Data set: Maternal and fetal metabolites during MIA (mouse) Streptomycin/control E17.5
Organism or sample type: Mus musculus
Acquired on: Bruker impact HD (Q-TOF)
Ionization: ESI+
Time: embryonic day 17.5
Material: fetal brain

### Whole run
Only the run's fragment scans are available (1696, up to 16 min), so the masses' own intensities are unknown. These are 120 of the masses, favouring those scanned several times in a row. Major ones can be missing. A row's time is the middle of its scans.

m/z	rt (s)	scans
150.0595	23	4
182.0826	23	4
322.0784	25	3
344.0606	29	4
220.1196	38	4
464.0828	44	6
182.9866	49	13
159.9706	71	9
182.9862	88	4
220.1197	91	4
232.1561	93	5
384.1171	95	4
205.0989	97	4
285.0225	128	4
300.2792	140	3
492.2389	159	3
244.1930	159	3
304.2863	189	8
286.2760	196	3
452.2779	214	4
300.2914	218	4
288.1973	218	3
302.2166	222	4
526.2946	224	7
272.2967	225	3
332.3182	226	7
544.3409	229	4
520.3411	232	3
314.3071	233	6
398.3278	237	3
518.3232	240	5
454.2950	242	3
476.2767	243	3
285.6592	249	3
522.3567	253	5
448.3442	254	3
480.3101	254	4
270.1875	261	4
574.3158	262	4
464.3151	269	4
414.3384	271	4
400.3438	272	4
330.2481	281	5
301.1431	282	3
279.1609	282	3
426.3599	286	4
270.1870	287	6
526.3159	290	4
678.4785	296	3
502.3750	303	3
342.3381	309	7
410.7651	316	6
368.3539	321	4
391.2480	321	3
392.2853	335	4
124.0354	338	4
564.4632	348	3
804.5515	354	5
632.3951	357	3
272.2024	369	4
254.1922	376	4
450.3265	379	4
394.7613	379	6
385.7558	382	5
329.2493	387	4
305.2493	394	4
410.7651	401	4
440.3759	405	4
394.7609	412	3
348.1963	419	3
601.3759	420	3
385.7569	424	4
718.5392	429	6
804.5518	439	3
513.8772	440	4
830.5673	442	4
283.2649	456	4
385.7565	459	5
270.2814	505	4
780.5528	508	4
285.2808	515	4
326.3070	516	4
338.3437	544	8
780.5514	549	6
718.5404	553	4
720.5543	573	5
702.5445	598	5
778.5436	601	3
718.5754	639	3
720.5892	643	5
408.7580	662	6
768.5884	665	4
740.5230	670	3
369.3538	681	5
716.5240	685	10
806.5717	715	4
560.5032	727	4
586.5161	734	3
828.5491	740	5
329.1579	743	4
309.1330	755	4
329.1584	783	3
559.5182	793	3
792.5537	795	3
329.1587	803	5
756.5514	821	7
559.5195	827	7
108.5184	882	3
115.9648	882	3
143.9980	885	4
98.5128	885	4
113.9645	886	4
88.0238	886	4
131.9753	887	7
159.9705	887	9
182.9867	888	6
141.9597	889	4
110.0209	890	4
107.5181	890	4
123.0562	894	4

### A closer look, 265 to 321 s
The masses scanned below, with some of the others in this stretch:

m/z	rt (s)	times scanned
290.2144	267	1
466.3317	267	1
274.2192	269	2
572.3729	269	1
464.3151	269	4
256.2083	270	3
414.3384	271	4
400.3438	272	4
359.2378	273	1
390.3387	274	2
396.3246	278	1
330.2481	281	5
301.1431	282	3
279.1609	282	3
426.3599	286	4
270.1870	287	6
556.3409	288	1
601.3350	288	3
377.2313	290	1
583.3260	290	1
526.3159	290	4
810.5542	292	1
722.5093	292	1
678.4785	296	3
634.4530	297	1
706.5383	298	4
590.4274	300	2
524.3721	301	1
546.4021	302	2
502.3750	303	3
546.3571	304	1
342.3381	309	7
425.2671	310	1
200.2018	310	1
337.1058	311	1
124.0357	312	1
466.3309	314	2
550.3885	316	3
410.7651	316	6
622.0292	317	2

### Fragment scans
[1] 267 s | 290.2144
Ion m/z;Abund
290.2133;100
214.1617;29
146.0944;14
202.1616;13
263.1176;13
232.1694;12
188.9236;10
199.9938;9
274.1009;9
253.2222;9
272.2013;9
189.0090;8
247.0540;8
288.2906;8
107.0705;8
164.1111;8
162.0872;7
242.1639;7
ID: Tentative composition C18H28NO2+.

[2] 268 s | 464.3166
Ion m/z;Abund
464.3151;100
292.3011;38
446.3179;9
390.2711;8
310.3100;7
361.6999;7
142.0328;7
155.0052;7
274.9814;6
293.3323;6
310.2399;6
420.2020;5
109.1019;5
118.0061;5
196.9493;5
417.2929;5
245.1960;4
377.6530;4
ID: Ion formula C23H47NO6P+; adduct and structure open. A better scan would help confirm this.

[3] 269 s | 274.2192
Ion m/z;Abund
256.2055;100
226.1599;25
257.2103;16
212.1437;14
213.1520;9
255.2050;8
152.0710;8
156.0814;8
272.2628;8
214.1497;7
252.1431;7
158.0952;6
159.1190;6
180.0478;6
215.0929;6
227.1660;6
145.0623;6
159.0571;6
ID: Tentative composition C18H28NO+. A better scan would help confirm this. (p = 0.85).
Annotated peaks:
256.2055 C18H26N+ (loss of H2O)
226.1599 C16H20N+
212.1437 C15H18N+
159.1190 C12H15+

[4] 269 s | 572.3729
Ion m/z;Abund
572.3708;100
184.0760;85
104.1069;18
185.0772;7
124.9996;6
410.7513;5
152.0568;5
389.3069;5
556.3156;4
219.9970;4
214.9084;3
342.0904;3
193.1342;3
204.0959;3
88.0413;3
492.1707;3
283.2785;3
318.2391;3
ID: lysophosphatidylcholine; LPC 22:4; C30H54NO7P; [M+H]+. Double-bond position and branching are not determined.
Annotated peaks:
572.3708 precursor
389.3069 C25H41O3+
124.9996 C2H6O4P+
104.1069 C5H14NO+

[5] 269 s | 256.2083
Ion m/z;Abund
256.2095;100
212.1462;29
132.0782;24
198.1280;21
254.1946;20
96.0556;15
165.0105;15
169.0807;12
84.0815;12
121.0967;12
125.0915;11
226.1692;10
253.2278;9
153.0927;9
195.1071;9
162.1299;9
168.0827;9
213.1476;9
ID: Fragments with one fitting formula: 84.0815 C5H10N+. Possible markers: 84.0815 (lysine or pipecolate immonium).

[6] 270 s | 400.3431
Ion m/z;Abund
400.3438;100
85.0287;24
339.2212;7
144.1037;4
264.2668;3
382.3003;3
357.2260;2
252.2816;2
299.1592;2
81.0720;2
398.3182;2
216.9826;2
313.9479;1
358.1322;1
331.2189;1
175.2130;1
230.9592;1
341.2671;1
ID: Level 3: CAR 16:0 | C23H45NO4 | [M+H]+. Branching and the place of the chain on the backbone are not determined.
Annotated peaks:
400.3438 precursor
341.2671 C20H37O4+ (loss of C3H9N)
144.1037 C7H14NO2+
85.0287 C4H5O2+
81.0720 C6H9+

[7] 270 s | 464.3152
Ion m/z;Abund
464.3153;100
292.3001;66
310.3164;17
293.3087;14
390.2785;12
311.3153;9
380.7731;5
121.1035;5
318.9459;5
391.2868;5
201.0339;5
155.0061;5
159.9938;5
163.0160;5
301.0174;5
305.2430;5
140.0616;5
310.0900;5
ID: Tentatively the lipid LPE O-18:2 (C23H46NO6P, [M+H]+). (p = 0.56).
Annotated peaks:
464.3153 precursor
390.2785 C20H41NO4P+ (loss of C3H6O2)
292.3001 C20H38N+
163.0160 C5H8O4P+
121.1035 C9H13+

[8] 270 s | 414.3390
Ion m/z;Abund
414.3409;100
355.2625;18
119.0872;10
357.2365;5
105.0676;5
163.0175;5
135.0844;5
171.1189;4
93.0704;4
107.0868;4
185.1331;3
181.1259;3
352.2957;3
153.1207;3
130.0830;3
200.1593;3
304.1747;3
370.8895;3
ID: Tentative composition C27H44NO2+.

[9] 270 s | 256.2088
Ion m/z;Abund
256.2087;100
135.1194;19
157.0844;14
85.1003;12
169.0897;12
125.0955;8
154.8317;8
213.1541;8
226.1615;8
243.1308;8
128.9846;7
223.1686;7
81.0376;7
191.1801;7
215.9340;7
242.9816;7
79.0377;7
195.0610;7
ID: Fragments with one fitting formula: 135.1194 C10H15+, 85.1003 C6H13+.

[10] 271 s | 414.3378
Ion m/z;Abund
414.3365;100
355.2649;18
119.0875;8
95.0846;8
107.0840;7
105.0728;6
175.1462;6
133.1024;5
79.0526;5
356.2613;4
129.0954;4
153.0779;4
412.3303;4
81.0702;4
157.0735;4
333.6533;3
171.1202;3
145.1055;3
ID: Tentative composition C27H44NO2+.

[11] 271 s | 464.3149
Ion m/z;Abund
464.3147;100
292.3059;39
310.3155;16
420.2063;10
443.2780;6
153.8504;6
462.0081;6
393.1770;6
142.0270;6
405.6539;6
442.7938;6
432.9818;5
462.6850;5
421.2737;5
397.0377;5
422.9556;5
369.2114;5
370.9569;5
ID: Ion formula C23H47NO6P+; adduct and structure open. A better scan would help confirm this.

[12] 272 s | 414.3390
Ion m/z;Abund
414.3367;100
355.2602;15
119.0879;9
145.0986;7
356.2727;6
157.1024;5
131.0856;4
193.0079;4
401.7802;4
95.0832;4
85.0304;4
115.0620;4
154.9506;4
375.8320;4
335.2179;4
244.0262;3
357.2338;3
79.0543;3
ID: Tentative composition C27H44NO2+. A better scan would help confirm this.

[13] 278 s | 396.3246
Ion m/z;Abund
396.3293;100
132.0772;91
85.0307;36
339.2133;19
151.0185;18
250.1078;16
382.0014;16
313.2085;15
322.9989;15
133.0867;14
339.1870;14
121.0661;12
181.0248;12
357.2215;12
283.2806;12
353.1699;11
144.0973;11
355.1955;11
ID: Fragments with one fitting formula: 85.0307 C4H5O2+.

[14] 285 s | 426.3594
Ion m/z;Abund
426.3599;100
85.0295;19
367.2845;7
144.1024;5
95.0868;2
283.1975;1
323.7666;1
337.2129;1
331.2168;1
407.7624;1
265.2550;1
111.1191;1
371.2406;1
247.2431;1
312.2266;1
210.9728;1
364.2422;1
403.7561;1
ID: CAR 18:1, C25H47NO4, [M+H]+; acylcarnitine by its class-specific fragments.
Annotated peaks:
426.3599 precursor
367.2845 C22H39O4+ (loss of C3H9N)
265.2550 C18H33O+
247.2431 C18H31+
144.1024 C7H14NO2+
111.1191 C8H15+
95.0868 C7H11+
85.0295 C4H5O2+

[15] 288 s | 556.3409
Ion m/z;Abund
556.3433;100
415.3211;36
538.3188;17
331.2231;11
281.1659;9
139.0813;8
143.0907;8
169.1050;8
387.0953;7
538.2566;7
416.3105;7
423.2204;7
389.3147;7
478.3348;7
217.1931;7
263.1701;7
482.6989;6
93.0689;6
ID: Lipid: LPE 24:5 (C29H50NO7P, [M+H]+). Double-bond position and branching are not determined.
Annotated peaks:
556.3433 precursor
415.3211 C27H43O3+
93.0689 C7H9+

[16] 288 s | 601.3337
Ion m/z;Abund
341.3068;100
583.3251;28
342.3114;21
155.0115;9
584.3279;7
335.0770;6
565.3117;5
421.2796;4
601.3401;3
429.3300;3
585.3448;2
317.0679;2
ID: Lipid LPI 18:0 (C27H53O12P, [M+H]+); chains and positions are not fixed. (p = 0.94).
Annotated peaks:
601.3401 precursor
583.3251 C27H52O11P+ (loss of H2O)
565.3117 C27H50O10P+ (loss of 2 H2O)
341.3068 C21H41O3+
335.0770 C9H20O11P+
155.0115 C3H8O5P+

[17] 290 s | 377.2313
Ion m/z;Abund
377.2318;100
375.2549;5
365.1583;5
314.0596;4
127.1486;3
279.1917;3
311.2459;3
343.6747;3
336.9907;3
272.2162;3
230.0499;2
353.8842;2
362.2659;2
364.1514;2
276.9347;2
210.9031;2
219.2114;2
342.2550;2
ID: Tentative composition C20H34NaO5+. This ion alone may not settle the call.

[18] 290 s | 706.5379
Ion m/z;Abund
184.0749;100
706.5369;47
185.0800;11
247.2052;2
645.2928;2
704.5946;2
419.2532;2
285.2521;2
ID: Fragments are those of a phosphatidylcholine. Mass fits PC 30:0, C38H76NO8P, as [M+H]+.

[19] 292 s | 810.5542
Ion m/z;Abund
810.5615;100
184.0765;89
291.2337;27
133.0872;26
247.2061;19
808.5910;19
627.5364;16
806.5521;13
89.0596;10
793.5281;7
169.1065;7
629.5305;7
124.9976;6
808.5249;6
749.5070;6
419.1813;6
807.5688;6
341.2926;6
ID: Fragments with one fitting formula: 89.0596 C4H9O2+.

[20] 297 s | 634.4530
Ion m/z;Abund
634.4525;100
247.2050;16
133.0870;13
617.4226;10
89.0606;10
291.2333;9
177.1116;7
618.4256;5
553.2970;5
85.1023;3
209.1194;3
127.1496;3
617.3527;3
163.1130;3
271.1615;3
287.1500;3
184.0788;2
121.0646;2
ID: Ion formula C33H64NO10+; adduct and structure open. (p = 1.00).
Annotated peaks:
634.4525 precursor
618.4256 C32H60NO10+ (loss of CH4)
291.2333 C19H31O2+
287.1500 C14H23O6+
247.2050 C17H27O+
209.1194 C12H17O3+
184.0788 C12H10NO+
177.1116 C8H17O4+
163.1130 C11H15O+
133.0870 C6H13O3+
127.1496 C9H19+
121.0646 C8H9O+
89.0606 C4H9O2+
85.1023 C6H13+

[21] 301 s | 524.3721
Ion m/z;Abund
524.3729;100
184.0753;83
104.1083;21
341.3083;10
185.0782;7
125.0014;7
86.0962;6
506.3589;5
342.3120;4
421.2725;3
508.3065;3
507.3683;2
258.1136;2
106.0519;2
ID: Lipid: LPC 18:0 (C26H54NO7P, [M+H]+). The spectrum gives chain length, not branching or attachment site.
Annotated peaks:
524.3729 precursor
506.3589 C26H53NO6P+ (loss of H2O)
341.3083 C21H41O3+
125.0014 C2H6O4P+
104.1083 C5H14NO+
86.0962 C5H12N+

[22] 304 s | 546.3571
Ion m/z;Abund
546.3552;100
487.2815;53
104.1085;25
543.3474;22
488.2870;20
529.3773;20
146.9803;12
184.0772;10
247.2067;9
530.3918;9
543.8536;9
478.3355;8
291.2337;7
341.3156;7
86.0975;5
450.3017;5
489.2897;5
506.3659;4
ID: Comes out with scan 21, and together they fit one molecule, C26H54NO7P, as [M+H]+ there and [M+Na]+ here. Tentatively the lipid LPC 18:0 (C26H54NO7P, [M+Na]+). (p = 0.56).
Annotated peaks:
546.3552 precursor
487.2815 C23H45NaO7P+ (loss of C3H9N)
184.0772 C12H10NO+
104.1085 C5H14NO+
86.0975 C5H12N+

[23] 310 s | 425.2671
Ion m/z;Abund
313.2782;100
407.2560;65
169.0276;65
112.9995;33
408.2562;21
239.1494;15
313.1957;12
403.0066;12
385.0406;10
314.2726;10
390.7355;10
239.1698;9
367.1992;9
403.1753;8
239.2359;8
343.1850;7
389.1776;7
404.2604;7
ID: Likely CCCCCCCCCCCCCCCC(=O)OCC(O)COP(=O)(O)OC or a close isomer (C20H41O7P, [M+H]+). (p = 0.70).
Annotated peaks:
407.2560 C20H40O6P+ (loss of H2O)
313.2782 C19H37O3+
313.1957 C17H30O3P+
239.2359 C16H31O+
112.9995 CH6O4P+

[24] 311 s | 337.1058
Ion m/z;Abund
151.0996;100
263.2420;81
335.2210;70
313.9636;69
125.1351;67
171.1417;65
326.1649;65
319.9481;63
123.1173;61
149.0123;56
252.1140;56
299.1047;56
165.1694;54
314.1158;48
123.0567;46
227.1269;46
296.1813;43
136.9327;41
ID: Fragments with one fitting formula: 125.1351 C9H17+.

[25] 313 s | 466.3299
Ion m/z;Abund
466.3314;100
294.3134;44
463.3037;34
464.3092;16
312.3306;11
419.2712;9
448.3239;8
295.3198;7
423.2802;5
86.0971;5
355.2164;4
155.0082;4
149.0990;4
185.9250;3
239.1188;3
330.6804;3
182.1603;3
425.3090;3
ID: Tentative composition C23H49NO6P+.

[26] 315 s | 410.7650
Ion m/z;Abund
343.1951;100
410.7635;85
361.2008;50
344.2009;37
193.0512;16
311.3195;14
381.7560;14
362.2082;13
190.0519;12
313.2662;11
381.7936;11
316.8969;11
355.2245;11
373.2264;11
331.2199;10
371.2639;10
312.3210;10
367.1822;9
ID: Not annotated.

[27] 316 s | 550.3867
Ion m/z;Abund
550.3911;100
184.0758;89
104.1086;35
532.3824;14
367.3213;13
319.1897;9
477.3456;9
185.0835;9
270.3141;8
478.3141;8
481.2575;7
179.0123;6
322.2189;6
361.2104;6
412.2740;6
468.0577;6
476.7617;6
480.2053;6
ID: Fragments are those of a lysophosphatidylcholine. Mass fits LPC 20:1, C28H56NO7P, as [M+H]+.
Annotated peaks:
550.3911 precursor
532.3824 C28H55NO6P+ (loss of H2O)
367.3213 C23H43O3+
322.2189 C15H33NO4P+
185.0835 C9H13O4+
104.1086 C5H14NO+

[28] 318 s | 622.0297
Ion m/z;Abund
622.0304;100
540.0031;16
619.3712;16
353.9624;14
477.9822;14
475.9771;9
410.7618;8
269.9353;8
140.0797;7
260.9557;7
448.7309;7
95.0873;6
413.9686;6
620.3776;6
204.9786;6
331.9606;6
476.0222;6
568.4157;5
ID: Precursor loses C6H10O4 to 475.9771. Fragments with one fitting formula: 95.0873 C7H11+.

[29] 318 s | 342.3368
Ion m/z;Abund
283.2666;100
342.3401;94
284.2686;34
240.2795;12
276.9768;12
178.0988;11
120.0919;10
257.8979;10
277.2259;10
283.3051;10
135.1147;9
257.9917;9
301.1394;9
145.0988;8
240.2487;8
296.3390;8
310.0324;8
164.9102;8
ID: Tentative composition C21H44NO2+. (p = 0.54).
Candidates for C21H44NO2 [M]+, with the chance of each:
hexadecanoylcholine, CCCCCCCCCCCCCCCC(=O)OCC[N+](C)(C)C, p=0.15
other, p=0.85
Annotated peaks:
342.3401 precursor
283.2666 C18H35O2+ (loss of C3H9N)

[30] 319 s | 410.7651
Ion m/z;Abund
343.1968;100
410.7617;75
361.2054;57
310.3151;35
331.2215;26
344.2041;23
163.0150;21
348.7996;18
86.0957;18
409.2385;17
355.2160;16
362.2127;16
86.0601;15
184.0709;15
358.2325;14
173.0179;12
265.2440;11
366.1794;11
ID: Fragments with one fitting formula: 86.0957 C5H12N+, 86.0601 C4H8NO+.

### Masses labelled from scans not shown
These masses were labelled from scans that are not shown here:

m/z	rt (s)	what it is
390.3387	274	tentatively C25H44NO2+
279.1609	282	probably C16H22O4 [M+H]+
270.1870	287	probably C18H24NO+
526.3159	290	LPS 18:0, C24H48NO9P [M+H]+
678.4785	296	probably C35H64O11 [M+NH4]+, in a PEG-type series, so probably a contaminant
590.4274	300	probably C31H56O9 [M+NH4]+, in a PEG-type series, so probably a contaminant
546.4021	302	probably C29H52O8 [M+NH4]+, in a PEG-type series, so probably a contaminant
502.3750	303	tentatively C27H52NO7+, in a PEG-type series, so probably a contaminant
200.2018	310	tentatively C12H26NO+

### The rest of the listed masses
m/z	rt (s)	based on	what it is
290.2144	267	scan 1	tentatively C18H28NO2+
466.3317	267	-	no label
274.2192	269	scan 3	tentatively C18H28NO+
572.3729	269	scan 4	LPC 22:4, C30H54NO7P [M+H]+
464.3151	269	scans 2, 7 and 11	tentatively LPE O-18:2, C23H46NO6P [M+H]+
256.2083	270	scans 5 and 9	no label
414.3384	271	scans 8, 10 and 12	tentatively C27H44NO2+
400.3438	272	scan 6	CAR 16:0, C23H45NO4 [M+H]+
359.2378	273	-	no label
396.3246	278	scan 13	no label
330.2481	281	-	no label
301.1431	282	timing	probably [M+Na]+ of the molecule that gives 279.1609 (C16H22O4)
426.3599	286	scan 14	CAR 18:1, C25H47NO4 [M+H]+
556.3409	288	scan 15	LPE 24:5, C29H50NO7P [M+H]+
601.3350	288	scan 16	LPI 18:0, C27H53O12P [M+H]+
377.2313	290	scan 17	tentatively C20H34NaO5+
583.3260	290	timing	probably [M+H-H2O]+ of the molecule that gives 601.3350 (LPI 18:0)
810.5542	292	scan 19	no label
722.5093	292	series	probably a PEG-type polymer or detergent, one of a series 44.026 Da apart in neutral mass
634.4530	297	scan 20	C33H64NO10+, in a PEG-type series, so probably a contaminant
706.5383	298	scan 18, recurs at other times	PC 30:0, C38H76NO8P [M+H]+ (perhaps background, or a peak's tail)
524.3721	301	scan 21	LPC 18:0, C26H54NO7P [M+H]+
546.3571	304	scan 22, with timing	probably [M+Na]+ of the molecule that gives 524.3721 (LPC 18:0)
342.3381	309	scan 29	tentatively C21H44NO2+
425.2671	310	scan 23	likely CCCCCCCCCCCCCCCC(=O)OCC(O)COP(=O)(O)OC or an isomer, C20H41O7P [M+H]+
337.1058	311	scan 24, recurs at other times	no label (perhaps background, or a peak's tail)
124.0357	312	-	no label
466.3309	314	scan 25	tentatively C23H49NO6P+
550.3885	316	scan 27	LPC 20:1, C28H56NO7P [M+H]+
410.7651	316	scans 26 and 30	no label
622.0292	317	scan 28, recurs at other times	no label (perhaps background, or a peak's tail)

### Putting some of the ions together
- At 282 s, 2 masses probably come from one molecule, C16H22O4: 279.1609 [M+H]+ and 301.1431 [M+Na]+.
- At 288 s, 2 masses probably come from one molecule, LPI 18:0 (C27H53O12P): 601.3350 [M+H]+ and 583.3260 [M+H-H2O]+.
- At 301 s, 2 masses probably come from one molecule, LPC 18:0 (C26H54NO7P): 524.3721 [M+H]+ and 546.3571 [M+Na]+.